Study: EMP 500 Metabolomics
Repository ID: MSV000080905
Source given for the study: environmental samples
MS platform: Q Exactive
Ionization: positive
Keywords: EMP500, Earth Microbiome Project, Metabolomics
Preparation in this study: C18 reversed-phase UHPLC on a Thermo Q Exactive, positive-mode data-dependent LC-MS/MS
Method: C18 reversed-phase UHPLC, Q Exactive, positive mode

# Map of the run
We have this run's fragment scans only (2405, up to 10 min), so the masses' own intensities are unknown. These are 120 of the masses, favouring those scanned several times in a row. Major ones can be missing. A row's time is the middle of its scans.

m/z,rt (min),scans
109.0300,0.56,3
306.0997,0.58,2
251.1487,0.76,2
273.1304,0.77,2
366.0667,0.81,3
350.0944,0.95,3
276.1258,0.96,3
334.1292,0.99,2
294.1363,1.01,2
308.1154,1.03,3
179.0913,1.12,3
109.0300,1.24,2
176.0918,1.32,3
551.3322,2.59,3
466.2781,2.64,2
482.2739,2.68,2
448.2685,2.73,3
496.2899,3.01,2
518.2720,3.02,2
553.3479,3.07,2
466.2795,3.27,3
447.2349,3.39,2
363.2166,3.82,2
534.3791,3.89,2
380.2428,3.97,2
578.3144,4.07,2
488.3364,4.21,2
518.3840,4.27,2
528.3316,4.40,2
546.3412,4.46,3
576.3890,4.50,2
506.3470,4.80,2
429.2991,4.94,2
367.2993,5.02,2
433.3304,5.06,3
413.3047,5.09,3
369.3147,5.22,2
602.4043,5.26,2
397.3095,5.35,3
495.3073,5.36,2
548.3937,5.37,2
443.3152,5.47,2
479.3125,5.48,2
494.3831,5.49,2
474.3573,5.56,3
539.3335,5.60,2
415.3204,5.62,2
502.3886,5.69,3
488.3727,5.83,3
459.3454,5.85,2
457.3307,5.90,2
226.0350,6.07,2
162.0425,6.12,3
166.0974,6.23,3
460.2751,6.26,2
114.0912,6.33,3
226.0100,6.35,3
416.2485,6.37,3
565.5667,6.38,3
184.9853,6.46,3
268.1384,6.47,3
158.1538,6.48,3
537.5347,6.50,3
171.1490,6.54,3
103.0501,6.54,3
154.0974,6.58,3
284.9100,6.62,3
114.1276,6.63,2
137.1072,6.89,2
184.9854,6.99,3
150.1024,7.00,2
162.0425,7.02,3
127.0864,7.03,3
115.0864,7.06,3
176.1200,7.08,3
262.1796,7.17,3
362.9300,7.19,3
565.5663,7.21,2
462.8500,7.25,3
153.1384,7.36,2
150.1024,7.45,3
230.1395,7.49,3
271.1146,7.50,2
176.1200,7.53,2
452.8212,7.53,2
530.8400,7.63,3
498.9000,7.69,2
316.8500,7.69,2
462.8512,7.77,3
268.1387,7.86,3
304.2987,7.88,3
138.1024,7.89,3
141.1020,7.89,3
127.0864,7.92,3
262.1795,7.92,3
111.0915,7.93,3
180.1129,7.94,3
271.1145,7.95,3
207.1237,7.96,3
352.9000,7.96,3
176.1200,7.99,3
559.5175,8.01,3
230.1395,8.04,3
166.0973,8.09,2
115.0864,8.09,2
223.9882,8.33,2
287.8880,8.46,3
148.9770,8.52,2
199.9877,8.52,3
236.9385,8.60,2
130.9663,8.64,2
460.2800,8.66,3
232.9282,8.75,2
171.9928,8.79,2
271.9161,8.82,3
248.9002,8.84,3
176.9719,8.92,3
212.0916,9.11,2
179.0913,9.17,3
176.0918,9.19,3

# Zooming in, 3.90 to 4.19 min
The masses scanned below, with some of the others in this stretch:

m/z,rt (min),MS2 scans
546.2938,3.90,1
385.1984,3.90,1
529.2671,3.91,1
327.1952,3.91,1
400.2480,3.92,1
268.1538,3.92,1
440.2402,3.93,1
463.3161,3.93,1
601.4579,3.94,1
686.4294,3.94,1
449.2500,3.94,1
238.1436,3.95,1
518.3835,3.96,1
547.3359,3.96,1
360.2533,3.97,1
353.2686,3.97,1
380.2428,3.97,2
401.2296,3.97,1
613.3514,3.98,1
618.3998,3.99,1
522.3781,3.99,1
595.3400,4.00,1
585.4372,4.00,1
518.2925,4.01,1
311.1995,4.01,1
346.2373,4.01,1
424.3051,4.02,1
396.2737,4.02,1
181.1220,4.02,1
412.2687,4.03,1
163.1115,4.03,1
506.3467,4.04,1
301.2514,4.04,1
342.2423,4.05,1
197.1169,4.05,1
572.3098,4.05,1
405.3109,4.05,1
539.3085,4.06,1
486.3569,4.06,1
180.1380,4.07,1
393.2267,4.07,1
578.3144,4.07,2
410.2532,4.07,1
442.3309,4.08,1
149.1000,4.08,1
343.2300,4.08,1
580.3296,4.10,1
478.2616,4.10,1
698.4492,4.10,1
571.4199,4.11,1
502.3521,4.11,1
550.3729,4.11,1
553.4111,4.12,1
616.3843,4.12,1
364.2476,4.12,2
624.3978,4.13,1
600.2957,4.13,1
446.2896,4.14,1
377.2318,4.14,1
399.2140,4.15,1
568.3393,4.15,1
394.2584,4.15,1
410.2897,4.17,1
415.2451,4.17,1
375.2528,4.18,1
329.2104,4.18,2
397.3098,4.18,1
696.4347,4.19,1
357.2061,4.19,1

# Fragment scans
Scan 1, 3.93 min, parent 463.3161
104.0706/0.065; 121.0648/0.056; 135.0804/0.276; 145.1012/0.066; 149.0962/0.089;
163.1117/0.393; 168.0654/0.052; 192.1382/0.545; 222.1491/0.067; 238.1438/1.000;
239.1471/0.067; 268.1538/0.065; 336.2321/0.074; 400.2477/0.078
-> Best ion formula, uncertain: C26H43N2O5+.
Peaks: m/z 400.2477 C24H34NO4+ | m/z 336.2321 C23H30NO+ | m/z 268.1538 C14H22NO4+ (C12H21NO lost) | m/z 238.1438 C13H20NO3+ | m/z 222.1491 C13H20NO2+ | m/z 192.1382 C12H18NO+ | m/z 168.0654 C8H10NO3+ | m/z 163.1117 C11H15O+ | m/z 149.0962 C10H13O+ | m/z 145.1012 C11H13+ | m/z 135.0804 C9H11O+ | m/z 121.0648 C8H9O+ | m/z 104.0706 C4H10NO2+

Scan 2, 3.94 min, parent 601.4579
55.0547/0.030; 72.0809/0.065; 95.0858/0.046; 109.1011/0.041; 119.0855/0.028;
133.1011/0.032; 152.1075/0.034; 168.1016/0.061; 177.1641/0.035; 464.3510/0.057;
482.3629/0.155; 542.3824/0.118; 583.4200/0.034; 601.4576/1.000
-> Best ion formula, uncertain: C36H61N2O5+.
Peaks: m/z 601.4576 C36H61N2O5+ (precursor) | m/z 583.4200 C36H57NO5+• | m/z 542.3824 C33H52NO5+ (C3H9N lost) | m/z 482.3629 C31H48NO3+ (C5H13NO2 lost) | m/z 464.3510 C28H48O5+• | m/z 177.1641 C13H21+ | m/z 168.1016 C9H14NO2+ | m/z 152.1075 C9H14NO+ | m/z 133.1011 C10H13+ | m/z 119.0855 C9H11+ | m/z 109.1011 C8H13+ | m/z 95.0858 C7H11+ | m/z 72.0809 C4H10N+ | m/z 55.0547 C4H7+

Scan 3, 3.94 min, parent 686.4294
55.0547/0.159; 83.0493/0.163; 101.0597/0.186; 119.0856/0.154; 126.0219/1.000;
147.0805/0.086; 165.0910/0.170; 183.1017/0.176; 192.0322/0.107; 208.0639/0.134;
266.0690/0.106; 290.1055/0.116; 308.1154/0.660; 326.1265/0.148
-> Fragments with one fitting formula: 119.0856 C9H11+, 101.0597 C5H9O2+, 83.0493 C5H7O+, 55.0547 C4H7+.

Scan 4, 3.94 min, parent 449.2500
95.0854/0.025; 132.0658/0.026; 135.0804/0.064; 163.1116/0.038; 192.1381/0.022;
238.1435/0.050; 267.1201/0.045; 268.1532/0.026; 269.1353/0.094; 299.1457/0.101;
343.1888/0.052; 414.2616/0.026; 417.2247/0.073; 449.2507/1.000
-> Ion C23H38NaO7+, likely [M+Na]+ of C23H38O7; structure open.
Peaks: m/z 449.2507 C23H38NaO7+ (precursor) | m/z 417.2247 C22H34NaO6+ (CH4O lost) | m/z 299.1457 C13H24NaO6+ (C10H14O lost) | m/z 269.1353 C12H22NaO5+ (C11H16O2 lost) | m/z 267.1201 C12H20NaO5+ (C11H18O2 lost) | m/z 163.1116 C11H15O+ | m/z 135.0804 C9H11O+ | m/z 95.0854 C7H11+

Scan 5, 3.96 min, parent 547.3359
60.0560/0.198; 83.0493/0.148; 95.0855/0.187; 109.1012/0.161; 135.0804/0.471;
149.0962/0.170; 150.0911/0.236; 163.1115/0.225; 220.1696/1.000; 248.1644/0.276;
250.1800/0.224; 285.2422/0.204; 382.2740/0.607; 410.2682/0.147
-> Best ion formula, uncertain: C30H47N2O7+. A better scan would help confirm this.
Peaks: m/z 410.2682 C26H36NO3+ (C4H11NO4 lost) | m/z 382.2740 C25H36NO2+ (C5H11NO5 lost) | m/z 285.2422 C17H33O3+ | m/z 250.1800 C15H24NO2+ | m/z 248.1644 C15H22NO2+ | m/z 220.1696 C14H22NO+ | m/z 163.1115 C11H15O+ | m/z 150.0911 C9H12NO+ | m/z 149.0962 C10H13O+ | m/z 135.0804 C9H11O+ | m/z 109.1012 C8H13+ | m/z 95.0855 C7H11+ | m/z 83.0493 C5H7O+

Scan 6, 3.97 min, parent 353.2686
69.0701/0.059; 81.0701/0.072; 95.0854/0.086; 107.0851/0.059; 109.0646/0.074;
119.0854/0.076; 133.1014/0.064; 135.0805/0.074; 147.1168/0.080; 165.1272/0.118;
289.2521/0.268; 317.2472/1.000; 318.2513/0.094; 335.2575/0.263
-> Ion C21H37O4+, likely [M+H]+ of C21H36O4; structure open.
Peaks: m/z 335.2575 C21H35O3+ (H2O lost) | m/z 317.2472 C21H33O2+ (2 H2O lost) | m/z 289.2521 C20H33O+ (CH2O2 + H2O lost) | m/z 165.1272 C11H17O+ (C10H20O3 lost) | m/z 147.1168 C11H15+ | m/z 135.0805 C9H11O+ | m/z 133.1014 C10H13+ | m/z 119.0854 C9H11+ | m/z 109.0646 C7H9O+ | m/z 107.0851 C8H11+ | m/z 95.0854 C7H11+ | m/z 81.0701 C6H9+ | m/z 69.0701 C5H9+

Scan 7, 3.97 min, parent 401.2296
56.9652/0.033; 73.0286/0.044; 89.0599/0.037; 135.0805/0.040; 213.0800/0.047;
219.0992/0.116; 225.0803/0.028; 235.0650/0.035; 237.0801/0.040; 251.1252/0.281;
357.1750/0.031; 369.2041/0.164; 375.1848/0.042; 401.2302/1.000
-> Ion C22H34NaO5+, likely [M+Na]+ of C22H34O5; structure open.
Peaks: m/z 401.2302 C22H34NaO5+ (precursor) | m/z 369.2041 C21H30NaO4+ (CH4O lost) | m/z 251.1252 C12H20NaO4+ (C10H14O lost) | m/z 219.0992 C11H16NaO3+ (C11H18O2 lost) | m/z 135.0805 C9H11O+ | m/z 73.0286 C3H5O2+

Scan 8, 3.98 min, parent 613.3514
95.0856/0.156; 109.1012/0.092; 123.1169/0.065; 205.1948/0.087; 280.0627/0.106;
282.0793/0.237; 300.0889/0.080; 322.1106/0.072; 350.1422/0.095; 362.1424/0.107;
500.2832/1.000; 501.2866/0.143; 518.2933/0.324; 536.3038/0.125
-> Ion C31H53N2O8S+, likely [M+NH4]+ of C31H49NO8S; structure open.
Peaks: m/z 536.3038 C29H46NO6S+ (C2H7NO2 lost) | m/z 518.2933 C29H44NO5S+ | m/z 500.2832 C29H42NO4S+ | m/z 350.1422 C18H24NO4S+ | m/z 322.1106 C16H20NO4S+ | m/z 300.0889 C13H18NO5S+ | m/z 282.0793 C13H16NO4S+ | m/z 280.0627 C13H14NO4S+ | m/z 205.1948 C15H25+ | m/z 123.1169 C9H15+ | m/z 109.1012 C8H13+ | m/z 95.0856 C7H11+

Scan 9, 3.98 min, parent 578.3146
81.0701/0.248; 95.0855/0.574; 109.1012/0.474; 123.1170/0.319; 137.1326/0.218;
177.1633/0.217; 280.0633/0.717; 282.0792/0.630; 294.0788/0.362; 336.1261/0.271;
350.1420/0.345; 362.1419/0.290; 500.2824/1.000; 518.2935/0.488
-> Precursor loses C2H4O2 to 518.2935. Tentative formulas, best first: C31H48NO7S+, score 0.58. Top candidate: [M+H]+ of C31H47NO7S. If C31H48NO7S+: assigned product ions: 518.2935 C29H44NO5S+, 500.2824 C29H42NO4S+, 362.1419 C19H24NO4S+, 350.1420 C18H24NO4S+, 336.1261 C17H22NO4S+, 294.0788 C14H16NO4S+, 282.0792 C13H16NO4S+, 280.0633 C13H14NO4S+, 177.1633 C13H21+, 137.1326 C10H17+, 123.1170 C9H15+, 109.1012 C8H13+, 95.0855 C7H11+, 81.0701 C6H9+.

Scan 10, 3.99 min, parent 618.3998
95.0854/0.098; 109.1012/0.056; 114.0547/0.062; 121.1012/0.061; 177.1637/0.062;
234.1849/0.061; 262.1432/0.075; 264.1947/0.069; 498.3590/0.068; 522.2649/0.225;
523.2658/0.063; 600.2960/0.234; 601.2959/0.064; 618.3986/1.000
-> Fragments with one fitting formula: 121.1012 C9H13+, 114.0547 C5H8NO2+, 109.1012 C8H13+, 95.0854 C7H11+.

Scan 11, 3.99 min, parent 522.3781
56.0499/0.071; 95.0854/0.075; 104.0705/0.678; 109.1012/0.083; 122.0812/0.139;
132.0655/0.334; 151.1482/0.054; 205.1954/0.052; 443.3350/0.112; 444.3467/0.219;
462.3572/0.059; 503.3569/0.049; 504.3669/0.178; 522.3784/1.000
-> Ion C30H52NO6+, likely [M+H]+ of C30H51NO6; structure open.
Peaks: m/z 522.3784 C30H52NO6+ (precursor) | m/z 504.3669 C30H50NO5+ (H2O lost) | m/z 462.3572 C28H48NO4+ (C2H4O2 lost) | m/z 444.3467 C28H46NO3+ (C2H6O3 lost) | m/z 443.3350 C25H47O6+ (C5H5N lost) | m/z 205.1954 C15H25+ | m/z 151.1482 C11H19+ | m/z 132.0655 C5H10NO3+ | m/z 122.0812 C4H12NO3+ | m/z 109.1012 C8H13+ | m/z 104.0705 C4H10NO2+ | m/z 95.0854 C7H11+ | m/z 56.0499 C3H6N+

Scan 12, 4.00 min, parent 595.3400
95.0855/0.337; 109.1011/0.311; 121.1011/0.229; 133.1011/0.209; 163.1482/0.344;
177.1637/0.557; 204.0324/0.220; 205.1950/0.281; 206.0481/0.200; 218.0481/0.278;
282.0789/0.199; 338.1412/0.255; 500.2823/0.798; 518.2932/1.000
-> Best ion formula, uncertain: C31H51N2O7S+. This ion alone may not settle the call.
Peaks: m/z 518.2932 C29H44NO5S+ (C2H7NO2 lost) | m/z 500.2823 C29H42NO4S+ | m/z 338.1412 C17H24NO4S+ | m/z 282.0789 C13H16NO4S+ | m/z 218.0481 C8H12NO4S+ | m/z 206.0481 C7H12NO4S+ | m/z 205.1950 C15H25+ | m/z 204.0324 C7H10NO4S+ | m/z 177.1637 C13H21+ | m/z 163.1482 C12H19+ | m/z 133.1011 C10H13+ | m/z 121.1011 C9H13+ | m/z 109.1011 C8H13+ | m/z 95.0855 C7H11+

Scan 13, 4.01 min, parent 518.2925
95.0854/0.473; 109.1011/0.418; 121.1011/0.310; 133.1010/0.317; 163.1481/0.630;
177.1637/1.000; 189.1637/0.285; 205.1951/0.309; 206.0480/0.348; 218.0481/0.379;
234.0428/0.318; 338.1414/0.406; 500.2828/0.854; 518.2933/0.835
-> Formula only (level 4): ion C29H44NO5S+; adduct uncertain.
Peaks: m/z 518.2933 C29H44NO5S+ (precursor) | m/z 500.2828 C29H42NO4S+ (H2O lost) | m/z 338.1414 C17H24NO4S+ (C12H20O lost) | m/z 234.0428 C8H12NO5S+ | m/z 218.0481 C8H12NO4S+ | m/z 206.0480 C7H12NO4S+ | m/z 205.1951 C15H25+ | m/z 189.1637 C14H21+ | m/z 177.1637 C13H21+ | m/z 163.1481 C12H19+ | m/z 133.1010 C10H13+ | m/z 121.1011 C9H13+ | m/z 109.1011 C8H13+ | m/z 95.0854 C7H11+

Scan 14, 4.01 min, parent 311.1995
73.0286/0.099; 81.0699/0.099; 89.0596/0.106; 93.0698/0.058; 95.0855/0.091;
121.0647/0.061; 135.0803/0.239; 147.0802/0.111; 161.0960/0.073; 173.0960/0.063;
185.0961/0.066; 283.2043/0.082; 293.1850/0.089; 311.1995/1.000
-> Composition C21H27O2+; not identified further.
Peaks: m/z 311.1995 C21H27O2+ (precursor) | m/z 283.2043 C20H27O+ (CO lost) | m/z 185.0961 C13H13O+ (C8H14O lost) | m/z 173.0960 C12H13O+ (C9H14O lost) | m/z 161.0960 C11H13O+ (C10H14O lost) | m/z 147.0802 C10H11O+ (C11H16O lost) | m/z 135.0803 C9H11O+ (C12H16O lost) | m/z 121.0647 C8H9O+ (C13H18O lost) | m/z 95.0855 C7H11+ | m/z 93.0698 C7H9+ | m/z 81.0699 C6H9+ | m/z 73.0286 C3H5O2+

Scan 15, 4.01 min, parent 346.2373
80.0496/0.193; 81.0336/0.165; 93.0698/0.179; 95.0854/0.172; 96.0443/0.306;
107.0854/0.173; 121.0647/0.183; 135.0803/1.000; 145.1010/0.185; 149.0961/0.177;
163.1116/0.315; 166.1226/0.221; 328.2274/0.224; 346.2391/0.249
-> Ion C21H32NO3+, likely [M+H]+ of C21H31NO3; structure open.
Peaks: m/z 346.2391 C21H32NO3+ (precursor) | m/z 328.2274 C21H30NO2+ (H2O lost) | m/z 166.1226 C10H16NO+ (C11H16O2 lost) | m/z 163.1116 C11H15O+ (C10H17NO2 lost) | m/z 149.0961 C10H13O+ (C11H19NO2 lost) | m/z 145.1010 C11H13+ | m/z 135.0803 C9H11O+ | m/z 121.0647 C8H9O+ | m/z 107.0854 C8H11+ | m/z 96.0443 C5H6NO+ | m/z 95.0854 C7H11+ | m/z 93.0698 C7H9+ | m/z 81.0336 C5H5O+ | m/z 80.0496 C5H6N+

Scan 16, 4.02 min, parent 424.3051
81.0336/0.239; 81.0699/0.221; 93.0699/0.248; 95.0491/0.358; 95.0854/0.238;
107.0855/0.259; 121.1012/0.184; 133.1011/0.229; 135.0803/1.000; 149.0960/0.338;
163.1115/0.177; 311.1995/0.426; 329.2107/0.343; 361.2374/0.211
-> Ion C24H42NO5+, likely [M+NH4]+ of C24H38O5; structure open.
Peaks: m/z 361.2374 C22H33O4+ | m/z 329.2107 C21H29O3+ | m/z 311.1995 C21H27O2+ | m/z 163.1115 C11H15O+ | m/z 149.0960 C10H13O+ | m/z 135.0803 C9H11O+ | m/z 133.1011 C10H13+ | m/z 121.1012 C9H13+ | m/z 107.0855 C8H11+ | m/z 95.0854 C7H11+ | m/z 95.0491 C6H7O+ | m/z 93.0699 C7H9+ | m/z 81.0699 C6H9+ | m/z 81.0336 C5H5O+

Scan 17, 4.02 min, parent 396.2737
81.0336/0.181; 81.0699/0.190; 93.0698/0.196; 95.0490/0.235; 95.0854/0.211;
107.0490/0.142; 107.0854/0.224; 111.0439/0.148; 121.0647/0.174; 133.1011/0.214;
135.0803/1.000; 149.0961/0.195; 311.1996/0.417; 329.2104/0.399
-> Appears at about the same time as scan 7, and together they fit one molecule, C22H34O5, as [M+Na]+ there and [M+NH4]+ here. That would make the ion C22H38NO5+.
Peaks: m/z 329.2104 C21H29O3+ | m/z 311.1996 C21H27O2+ | m/z 149.0961 C10H13O+ | m/z 135.0803 C9H11O+ | m/z 133.1011 C10H13+ | m/z 121.0647 C8H9O+ | m/z 111.0439 C6H7O2+ | m/z 107.0854 C8H11+ | m/z 107.0490 C7H7O+ | m/z 95.0854 C7H11+ | m/z 95.0490 C6H7O+ | m/z 93.0698 C7H9+ | m/z 81.0699 C6H9+ | m/z 81.0336 C5H5O+

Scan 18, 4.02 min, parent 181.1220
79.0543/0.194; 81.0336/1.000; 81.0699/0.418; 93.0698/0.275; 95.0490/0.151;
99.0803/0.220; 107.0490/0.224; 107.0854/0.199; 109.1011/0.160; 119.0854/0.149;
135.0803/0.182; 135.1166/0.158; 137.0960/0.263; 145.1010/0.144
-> Composition C11H17O2+; not identified further.
Peaks: m/z 145.1010 C11H13+ (2 H2O lost) | m/z 137.0960 C9H13O+ (C2H4O lost) | m/z 135.1166 C10H15+ (CH2O2 lost) | m/z 135.0803 C9H11O+ (C2H6O lost) | m/z 119.0854 C9H11+ (C2H6O2 lost) | m/z 109.1011 C8H13+ (C3H4O2 lost) | m/z 107.0854 C8H11+ (C3H6O2 lost) | m/z 107.0490 C7H7O+ (C4H10O lost) | m/z 99.0803 C6H11O+ (C5H6O lost) | m/z 95.0490 C6H7O+ (C5H10O lost) | m/z 93.0698 C7H9+ (C4H8O2 lost) | m/z 81.0699 C6H9+ (C5H8O2 lost) | m/z 81.0336 C5H5O+ (C6H12O lost) | m/z 79.0543 C6H7+ (C5H10O2 lost)

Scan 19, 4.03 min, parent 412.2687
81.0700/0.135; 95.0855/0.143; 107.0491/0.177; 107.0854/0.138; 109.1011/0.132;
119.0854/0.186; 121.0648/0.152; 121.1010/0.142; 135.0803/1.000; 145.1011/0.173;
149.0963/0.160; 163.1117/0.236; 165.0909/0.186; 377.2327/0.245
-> Ion C22H38NO6+, likely [M+NH4]+ of C22H34O6; structure open.
Peaks: m/z 377.2327 C22H33O5+ (H2O + NH3 lost) | m/z 165.0909 C10H13O2+ | m/z 163.1117 C11H15O+ | m/z 149.0963 C10H13O+ | m/z 145.1011 C11H13+ | m/z 135.0803 C9H11O+ | m/z 121.1010 C9H13+ | m/z 121.0648 C8H9O+ | m/z 119.0854 C9H11+ | m/z 109.1011 C8H13+ | m/z 107.0854 C8H11+ | m/z 107.0491 C7H7O+ | m/z 95.0855 C7H11+ | m/z 81.0700 C6H9+

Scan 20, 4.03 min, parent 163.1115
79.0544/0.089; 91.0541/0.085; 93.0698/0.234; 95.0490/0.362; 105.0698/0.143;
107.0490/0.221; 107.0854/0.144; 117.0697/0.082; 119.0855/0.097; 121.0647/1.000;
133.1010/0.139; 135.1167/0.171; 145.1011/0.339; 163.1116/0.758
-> Composition C11H15O+; not identified further.
Peaks: m/z 163.1116 C11H15O+ (precursor) | m/z 145.1011 C11H13+ (H2O lost) | m/z 135.1167 C10H15+ (CO lost) | m/z 133.1010 C10H13+ (CH2O lost) | m/z 121.0647 C8H9O+ (C3H6 lost) | m/z 119.0855 C9H11+ (C2H4O lost) | m/z 117.0697 C9H9+ (C2H6O lost) | m/z 107.0854 C8H11+ (C3H4O lost) | m/z 107.0490 C7H7O+ (C4H8 lost) | m/z 105.0698 C8H9+ (C3H6O lost) | m/z 95.0490 C6H7O+ (C5H8 lost) | m/z 93.0698 C7H9+ (C4H6O lost) | m/z 91.0541 C7H7+ (C4H8O lost) | m/z 79.0544 C6H7+ (C5H8O lost)

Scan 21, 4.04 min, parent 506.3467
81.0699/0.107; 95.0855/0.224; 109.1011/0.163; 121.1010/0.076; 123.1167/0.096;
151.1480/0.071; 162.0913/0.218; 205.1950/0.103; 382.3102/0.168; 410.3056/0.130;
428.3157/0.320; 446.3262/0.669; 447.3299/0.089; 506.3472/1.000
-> Ion C29H48NO6+, likely [M+H]+ of C29H47NO6; structure open.
Peaks: m/z 506.3472 C29H48NO6+ (precursor) | m/z 446.3262 C27H44NO4+ (C2H4O2 lost) | m/z 428.3157 C27H42NO3+ (C2H6O3 lost) | m/z 410.3056 C27H40NO2+ | m/z 382.3102 C26H40NO+ (C3H8O5 lost) | m/z 205.1950 C15H25+ | m/z 162.0913 C10H12NO+ | m/z 151.1480 C11H19+ | m/z 123.1167 C9H15+ | m/z 121.1010 C9H13+ | m/z 109.1011 C8H13+ | m/z 95.0855 C7H11+ | m/z 81.0699 C6H9+

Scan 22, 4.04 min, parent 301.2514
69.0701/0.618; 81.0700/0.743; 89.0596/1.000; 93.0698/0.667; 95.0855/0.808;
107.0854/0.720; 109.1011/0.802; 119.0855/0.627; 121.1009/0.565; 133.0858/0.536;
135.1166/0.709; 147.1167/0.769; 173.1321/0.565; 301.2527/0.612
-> Best ion formula, uncertain: C21H33O+.
Peaks: m/z 301.2527 C21H33O+ (precursor) | m/z 173.1321 C13H17+ (C8H16O lost) | m/z 147.1167 C11H15+ (C10H18O lost) | m/z 135.1166 C10H15+ (C11H18O lost) | m/z 121.1009 C9H13+ (C12H20O lost) | m/z 119.0855 C9H11+ (C12H22O lost) | m/z 109.1011 C8H13+ (C13H20O lost) | m/z 107.0854 C8H11+ (C13H22O lost) | m/z 95.0855 C7H11+ | m/z 93.0698 C7H9+ | m/z 81.0700 C6H9+ | m/z 69.0701 C5H9+

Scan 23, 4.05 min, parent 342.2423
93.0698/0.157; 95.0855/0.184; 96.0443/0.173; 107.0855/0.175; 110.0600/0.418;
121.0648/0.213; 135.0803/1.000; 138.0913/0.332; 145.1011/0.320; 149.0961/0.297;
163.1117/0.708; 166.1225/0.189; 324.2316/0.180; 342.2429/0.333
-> Composition C22H32NO2+; not identified further.
Peaks: m/z 342.2429 C22H32NO2+ (precursor) | m/z 324.2316 C22H30NO+ (H2O lost) | m/z 166.1225 C10H16NO+ (C12H16O lost) | m/z 163.1117 C11H15O+ (C11H17NO lost) | m/z 149.0961 C10H13O+ (C12H19NO lost) | m/z 145.1011 C11H13+ (C11H19NO2 lost) | m/z 138.0913 C8H12NO+ | m/z 135.0803 C9H11O+ | m/z 121.0648 C8H9O+ | m/z 110.0600 C6H8NO+ | m/z 107.0855 C8H11+ | m/z 96.0443 C5H6NO+ | m/z 95.0855 C7H11+ | m/z 93.0698 C7H9+

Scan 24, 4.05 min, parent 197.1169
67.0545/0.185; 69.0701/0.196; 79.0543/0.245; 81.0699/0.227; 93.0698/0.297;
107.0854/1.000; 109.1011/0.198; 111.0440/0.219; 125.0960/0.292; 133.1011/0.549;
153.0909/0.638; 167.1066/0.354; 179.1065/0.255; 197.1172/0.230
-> Tentatively Loliolide, CC1(C)CC(O)CC2(C)OC(=O)C=C12 or a related isomer (C11H16O3, [M+H]+).
Peaks: m/z 197.1172 C11H17O3+ (precursor) | m/z 179.1065 C11H15O2+ (H2O lost) | m/z 167.1066 C10H15O2+ (CH2O lost) | m/z 153.0909 C9H13O2+ (C2H4O lost) | m/z 133.1011 C10H13+ (CH2O2 + H2O lost) | m/z 125.0960 C8H13O+ (C3H4O2 lost) | m/z 111.0440 C6H7O2+ (C5H10O lost) | m/z 109.1011 C8H13+ (C3H4O3 lost) | m/z 107.0854 C8H11+ (C3H6O3 lost) | m/z 93.0698 C7H9+ (C4H8O3 lost) | m/z 81.0699 C6H9+ (C5H8O3 lost) | m/z 79.0543 C6H7+ (C5H10O3 lost) | m/z 69.0701 C5H9+ (C6H8O3 lost) | m/z 67.0545 C5H7+ (C6H10O3 lost)
Ranked candidates for C11H16O3 [M+H]+: Loliolide, CC1(C)CC(O)CC2(C)OC(=O)C=C12, p=0.35 | 9-ethyl-8-hydroxy-4-oxatricyclo[5.2.1.02,6]decan-3-one, CCC1C(O)C2CC1C1C(=O)OCC21, p=0.05 | 8-ethyl-9-hydroxy-4-oxatricyclo[5.2.1.02,6]decan-3-one, CCC1C(O)C2CC1C1COC(=O)C21, p=0.04 | 8-hydroxy-5,5-dimethyl-4-oxatricyclo[5.2.1.02,6]decan-3-one, CC1(C)OC(=O)C2C3CC(O)C(C3)C21, p=0.04 | none of these, p=0.52

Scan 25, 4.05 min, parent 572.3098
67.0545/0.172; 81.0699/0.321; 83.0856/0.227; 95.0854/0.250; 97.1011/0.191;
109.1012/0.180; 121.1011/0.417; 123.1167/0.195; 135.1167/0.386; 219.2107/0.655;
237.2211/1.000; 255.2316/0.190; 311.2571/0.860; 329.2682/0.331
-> Probably SQMG 16:1, C25H46O11S, as [M+NH4]+.
Peaks: m/z 329.2682 C19H37O4+ | m/z 311.2571 C19H35O3+ | m/z 255.2316 C16H31O2+ | m/z 237.2211 C16H29O+ | m/z 219.2107 C16H27+ | m/z 135.1167 C10H15+ | m/z 123.1167 C9H15+ | m/z 121.1011 C9H13+ | m/z 109.1012 C8H13+ | m/z 97.1011 C7H13+ | m/z 95.0854 C7H11+ | m/z 83.0856 C6H11+ | m/z 81.0699 C6H9+ | m/z 67.0545 C5H7+

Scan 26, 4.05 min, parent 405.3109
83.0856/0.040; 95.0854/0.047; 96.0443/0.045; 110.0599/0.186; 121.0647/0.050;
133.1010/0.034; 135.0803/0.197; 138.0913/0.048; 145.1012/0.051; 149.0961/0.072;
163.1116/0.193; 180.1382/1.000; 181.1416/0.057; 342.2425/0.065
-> Tentative formulas, best first: C24H41N2O3+, score 0.77. Top candidate: [M+H]+ of C24H40N2O3. If C24H41N2O3+: assigned product ions: 342.2425 C22H32NO2+, 180.1382 C11H18NO+, 163.1116 C11H15O+, 149.0961 C10H13O+, 145.1012 C11H13+, 138.0913 C8H12NO+, 135.0803 C9H11O+, 121.0647 C8H9O+, 110.0599 C6H8NO+, 96.0443 C5H6NO+, 95.0854 C7H11+.

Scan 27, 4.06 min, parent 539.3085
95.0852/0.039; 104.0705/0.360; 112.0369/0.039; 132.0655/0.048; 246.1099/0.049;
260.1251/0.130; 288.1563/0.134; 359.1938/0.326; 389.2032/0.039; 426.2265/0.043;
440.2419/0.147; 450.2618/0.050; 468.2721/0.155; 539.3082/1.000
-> Best ion formula, uncertain: C29H44N2NaO6+.
Peaks: m/z 539.3082 C29H44N2NaO6+ (precursor) | m/z 389.2032 C19H30N2NaO5+ (C10H14O lost) | m/z 359.1938 C18H28N2NaO4+ (C11H16O2 lost) | m/z 288.1563 C15H23NNaO3+ | m/z 260.1251 C13H19NNaO3+ | m/z 246.1099 C12H17NNaO3+ | m/z 132.0655 C5H10NO3+ | m/z 112.0369 C3H7NNaO2+ | m/z 104.0705 C4H10NO2+ | m/z 95.0852 C7H11+

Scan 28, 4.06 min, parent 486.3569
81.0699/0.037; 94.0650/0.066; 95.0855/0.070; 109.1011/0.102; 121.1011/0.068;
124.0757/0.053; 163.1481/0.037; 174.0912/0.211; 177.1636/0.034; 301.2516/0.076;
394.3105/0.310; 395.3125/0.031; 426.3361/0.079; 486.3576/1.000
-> Composition C30H48NO4+; not identified further.
Peaks: m/z 486.3576 C30H48NO4+ (precursor) | m/z 426.3361 C28H44NO2+ (C2H4O2 lost) | m/z 394.3105 C27H40NO+ (C3H8O3 lost) | m/z 301.2516 C21H33O+ (C9H15NO3 lost) | m/z 177.1636 C13H21+ | m/z 174.0912 C11H12NO+ | m/z 163.1481 C12H19+ | m/z 124.0757 C7H10NO+ | m/z 121.1011 C9H13+ | m/z 109.1011 C8H13+ | m/z 95.0855 C7H11+ | m/z 94.0650 C6H8N+ | m/z 81.0699 C6H9+

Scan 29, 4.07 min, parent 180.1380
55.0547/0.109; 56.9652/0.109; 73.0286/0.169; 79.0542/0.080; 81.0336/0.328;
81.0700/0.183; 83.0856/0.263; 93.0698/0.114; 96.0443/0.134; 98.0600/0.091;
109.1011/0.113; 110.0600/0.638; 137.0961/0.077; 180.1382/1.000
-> Composition C11H18NO+; not identified further.
Peaks: m/z 180.1382 C11H18NO+ (precursor) | m/z 137.0961 C9H13O+ (C2H5N lost) | m/z 110.0600 C6H8NO+ (C5H10 lost) | m/z 109.1011 C8H13+ (C3H5NO lost) | m/z 98.0600 C5H8NO+ (C6H10 lost) | m/z 96.0443 C5H6NO+ (C6H12 lost) | m/z 93.0698 C7H9+ (C4H9NO lost) | m/z 83.0856 C6H11+ (C5H7NO lost) | m/z 81.0700 C6H9+ (C5H9NO lost) | m/z 81.0336 C5H5O+ (C6H13N lost) | m/z 79.0542 C6H7+ (C5H11NO lost) | m/z 55.0547 C4H7+ (C7H11NO lost)

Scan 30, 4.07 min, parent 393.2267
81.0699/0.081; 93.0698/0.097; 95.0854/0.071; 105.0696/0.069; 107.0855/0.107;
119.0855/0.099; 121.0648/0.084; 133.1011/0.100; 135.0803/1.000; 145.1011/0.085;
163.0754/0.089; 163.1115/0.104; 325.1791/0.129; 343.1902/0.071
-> Composition C22H33O6+; not identified further.
Peaks: m/z 343.1902 C21H27O4+ | m/z 325.1791 C21H25O3+ | m/z 163.1115 C11H15O+ | m/z 163.0754 C10H11O2+ | m/z 145.1011 C11H13+ | m/z 135.0803 C9H11O+ | m/z 133.1011 C10H13+ | m/z 121.0648 C8H9O+ | m/z 119.0855 C9H11+ | m/z 107.0855 C8H11+ | m/z 105.0696 C8H9+ | m/z 95.0854 C7H11+ | m/z 93.0698 C7H9+ | m/z 81.0699 C6H9+

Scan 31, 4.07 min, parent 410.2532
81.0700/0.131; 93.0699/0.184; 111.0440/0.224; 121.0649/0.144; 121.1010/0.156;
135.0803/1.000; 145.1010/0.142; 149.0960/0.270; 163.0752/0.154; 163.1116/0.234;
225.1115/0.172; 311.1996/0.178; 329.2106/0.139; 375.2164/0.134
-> Ion C22H36NO6+, likely [M+NH4]+ of C22H32O6; structure open.
Peaks: m/z 375.2164 C22H31O5+ (H2O + NH3 lost) | m/z 329.2106 C21H29O3+ | m/z 311.1996 C21H27O2+ | m/z 225.1115 C12H17O4+ (C10H19NO2 lost) | m/z 163.1116 C11H15O+ | m/z 163.0752 C10H11O2+ | m/z 149.0960 C10H13O+ | m/z 145.1010 C11H13+ | m/z 135.0803 C9H11O+ | m/z 121.1010 C9H13+ | m/z 121.0649 C8H9O+ | m/z 111.0440 C6H7O2+ | m/z 93.0699 C7H9+ | m/z 81.0700 C6H9+

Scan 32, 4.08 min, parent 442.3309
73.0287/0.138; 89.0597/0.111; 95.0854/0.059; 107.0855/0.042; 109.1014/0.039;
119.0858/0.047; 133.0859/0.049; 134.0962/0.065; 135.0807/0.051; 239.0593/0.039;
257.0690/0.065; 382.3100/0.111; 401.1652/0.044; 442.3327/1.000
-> Composition C28H44NO3+; not identified further.
Peaks: m/z 442.3327 C28H44NO3+ (precursor) | m/z 382.3100 C26H40NO+ (C2H4O2 lost) | m/z 135.0807 C9H11O+ | m/z 134.0962 C9H12N+ | m/z 119.0858 C9H11+ | m/z 109.1014 C8H13+ | m/z 107.0855 C8H11+ | m/z 95.0854 C7H11+ | m/z 73.0287 C3H5O2+

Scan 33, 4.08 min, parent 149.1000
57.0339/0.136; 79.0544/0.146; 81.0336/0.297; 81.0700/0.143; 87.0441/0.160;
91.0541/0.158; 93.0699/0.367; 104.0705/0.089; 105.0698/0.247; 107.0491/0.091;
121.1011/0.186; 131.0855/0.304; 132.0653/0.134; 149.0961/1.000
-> Unassigned.

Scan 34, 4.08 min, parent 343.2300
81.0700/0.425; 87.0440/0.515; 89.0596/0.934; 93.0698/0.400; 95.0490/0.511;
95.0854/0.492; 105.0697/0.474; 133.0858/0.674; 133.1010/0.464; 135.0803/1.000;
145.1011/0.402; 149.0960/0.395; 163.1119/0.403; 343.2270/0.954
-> Fragments with one fitting formula: 133.1010 C10H13+, 133.0858 C6H13O3+, 105.0697 C8H9+, 95.0854 C7H11+, 93.0698 C7H9+, 89.0596 C4H9O2+, 87.0440 C4H7O2+, 81.0700 C6H9+. Commonly read as 133.0858 (polyethylene glycol unit), 89.0596 (polyethylene glycol unit), though other structures fit.

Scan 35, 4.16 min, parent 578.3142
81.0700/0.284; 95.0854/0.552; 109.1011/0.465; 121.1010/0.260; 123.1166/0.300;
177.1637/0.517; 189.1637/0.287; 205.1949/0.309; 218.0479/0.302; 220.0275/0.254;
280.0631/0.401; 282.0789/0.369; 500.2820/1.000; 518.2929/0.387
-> Ion C31H48NO7S+, likely [M+H]+ of C31H47NO7S; structure open. This ion alone may not settle the call.
Peaks: m/z 518.2929 C29H44NO5S+ (C2H4O2 lost) | m/z 500.2820 C29H42NO4S+ (C2H6O3 lost) | m/z 282.0789 C13H16NO4S+ | m/z 280.0631 C13H14NO4S+ | m/z 220.0275 C7H10NO5S+ | m/z 218.0479 C8H12NO4S+ | m/z 205.1949 C15H25+ | m/z 189.1637 C14H21+ | m/z 177.1637 C13H21+ | m/z 123.1166 C9H15+ | m/z 121.1010 C9H13+ | m/z 109.1011 C8H13+ | m/z 95.0854 C7H11+ | m/z 81.0700 C6H9+

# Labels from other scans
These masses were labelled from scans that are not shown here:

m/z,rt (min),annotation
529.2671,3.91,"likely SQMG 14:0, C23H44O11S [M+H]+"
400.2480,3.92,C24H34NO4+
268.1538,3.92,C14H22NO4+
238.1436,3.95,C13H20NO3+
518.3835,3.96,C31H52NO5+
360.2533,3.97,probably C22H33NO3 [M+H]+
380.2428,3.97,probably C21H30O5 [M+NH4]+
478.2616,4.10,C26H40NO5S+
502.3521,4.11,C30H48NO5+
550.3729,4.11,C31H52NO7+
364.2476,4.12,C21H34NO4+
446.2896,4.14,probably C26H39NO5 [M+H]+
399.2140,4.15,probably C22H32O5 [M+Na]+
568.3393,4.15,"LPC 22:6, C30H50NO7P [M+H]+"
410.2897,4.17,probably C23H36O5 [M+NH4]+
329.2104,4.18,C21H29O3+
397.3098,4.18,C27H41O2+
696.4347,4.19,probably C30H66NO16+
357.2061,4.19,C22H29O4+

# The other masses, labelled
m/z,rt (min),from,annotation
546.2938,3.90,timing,probably [M+NH4]+ of the molecule that gives 529.2671 (likely SQMG 14:0)
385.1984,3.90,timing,probably [M+Na]+ of the molecule that gives 380.2428 (C21H30O5)
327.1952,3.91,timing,probably [M+H-2H2O]+ of the molecule that gives 380.2428 (C21H30O5)
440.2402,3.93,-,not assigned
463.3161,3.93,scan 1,tentatively C26H43N2O5+
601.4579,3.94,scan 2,tentatively C36H61N2O5+
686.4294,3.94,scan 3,not assigned
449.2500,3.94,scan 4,probably C23H38O7 [M+Na]+
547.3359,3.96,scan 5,tentatively C30H47N2O7+
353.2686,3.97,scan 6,probably C21H36O4 [M+H]+
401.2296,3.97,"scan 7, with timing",probably [M+Na]+ of the molecule that gives 396.2737 (C22H34O5)
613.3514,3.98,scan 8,probably C31H49NO8S [M+NH4]+
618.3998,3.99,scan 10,not assigned
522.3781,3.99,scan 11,probably C30H51NO6 [M+H]+
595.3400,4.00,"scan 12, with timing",probably [M+NH4]+ of the molecule that gives 578.3144 (C31H47NO7S)
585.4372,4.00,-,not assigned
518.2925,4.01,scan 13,C29H44NO5S+
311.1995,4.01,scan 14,C21H27O2+
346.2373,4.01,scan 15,probably C21H31NO3 [M+H]+
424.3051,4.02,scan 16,probably C24H38O5 [M+NH4]+
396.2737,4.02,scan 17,probably C22H34O5 [M+NH4]+
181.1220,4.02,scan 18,C11H17O2+
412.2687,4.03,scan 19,probably C22H34O6 [M+NH4]+
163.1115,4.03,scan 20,C11H15O+
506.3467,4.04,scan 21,probably C29H47NO6 [M+H]+
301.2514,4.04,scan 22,tentatively C21H33O+
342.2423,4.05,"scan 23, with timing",probably [M+H-H2O]+ of the molecule that gives 360.2533 (C22H33NO3)
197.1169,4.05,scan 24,"tentatively Loliolide or an isomer, C11H16O3 [M+H]+"
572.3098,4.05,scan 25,"likely SQMG 16:1, C25H46O11S [M+NH4]+"
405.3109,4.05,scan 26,not assigned
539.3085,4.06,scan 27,tentatively C29H44N2NaO6+
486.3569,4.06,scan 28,C30H48NO4+
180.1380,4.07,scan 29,C11H18NO+
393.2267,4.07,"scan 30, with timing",probably [M+H]+ of the molecule that gives 410.2532 (C22H32O6)
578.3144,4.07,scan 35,probably C31H47NO7S [M+H]+
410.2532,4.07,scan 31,probably C22H32O6 [M+NH4]+
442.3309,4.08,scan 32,C28H44NO3+
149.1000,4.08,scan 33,not assigned
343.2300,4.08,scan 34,not assigned
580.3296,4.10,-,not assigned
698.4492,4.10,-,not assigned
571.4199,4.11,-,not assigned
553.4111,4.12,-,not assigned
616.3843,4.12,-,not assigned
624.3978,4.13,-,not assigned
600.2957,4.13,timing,probably [M+Na]+ of the molecule that gives 578.3144 (C31H47NO7S)
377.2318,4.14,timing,probably [M+H]+ of the molecule that gives 399.2140 (C22H32O5)
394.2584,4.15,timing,probably [M+NH4]+ of the molecule that gives 399.2140 (C22H32O5)
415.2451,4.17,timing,probably [M+Na]+ of the molecule that gives 410.2897 (C23H36O5)
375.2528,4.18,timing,probably [M+H-H2O]+ of the molecule that gives 410.2897 (C23H36O5)

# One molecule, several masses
- At 3.91 min, 2 masses probably come from one molecule, likely SQMG 14:0 (C23H44O11S): 529.2671 [M+H]+ and 546.2938 [M+NH4]+.
- At 3.97 min, 2 masses probably come from one molecule, C22H33NO3: 360.2533 [M+H]+ and 342.2423 [M+H-H2O]+.
- At 3.97 min, 3 masses probably come from one molecule, C21H30O5: 380.2428 [M+NH4]+, 385.1984 [M+Na]+ and 327.1952 [M+H-2H2O]+.
- At 4.02 min, 2 masses probably come from one molecule, C22H34O5: 396.2737 [M+NH4]+ and 401.2296 [M+Na]+.
- At 4.07 min, 3 masses probably come from one molecule, C31H47NO7S: 578.3144 [M+H]+, 600.2957 [M+Na]+ and 595.3400 [M+NH4]+.
- At 4.07 min, 2 masses probably come from one molecule, C22H32O6: 410.2532 [M+NH4]+ and 393.2267 [M+H]+.
- At 4.15 min, 3 masses probably come from one molecule, C22H32O5: 399.2140 [M+Na]+, 377.2318 [M+H]+ and 394.2584 [M+NH4]+.
- At 4.17 min, 3 masses probably come from one molecule, C23H36O5: 410.2897 [M+NH4]+, 415.2451 [M+Na]+ and 375.2528 [M+H-H2O]+.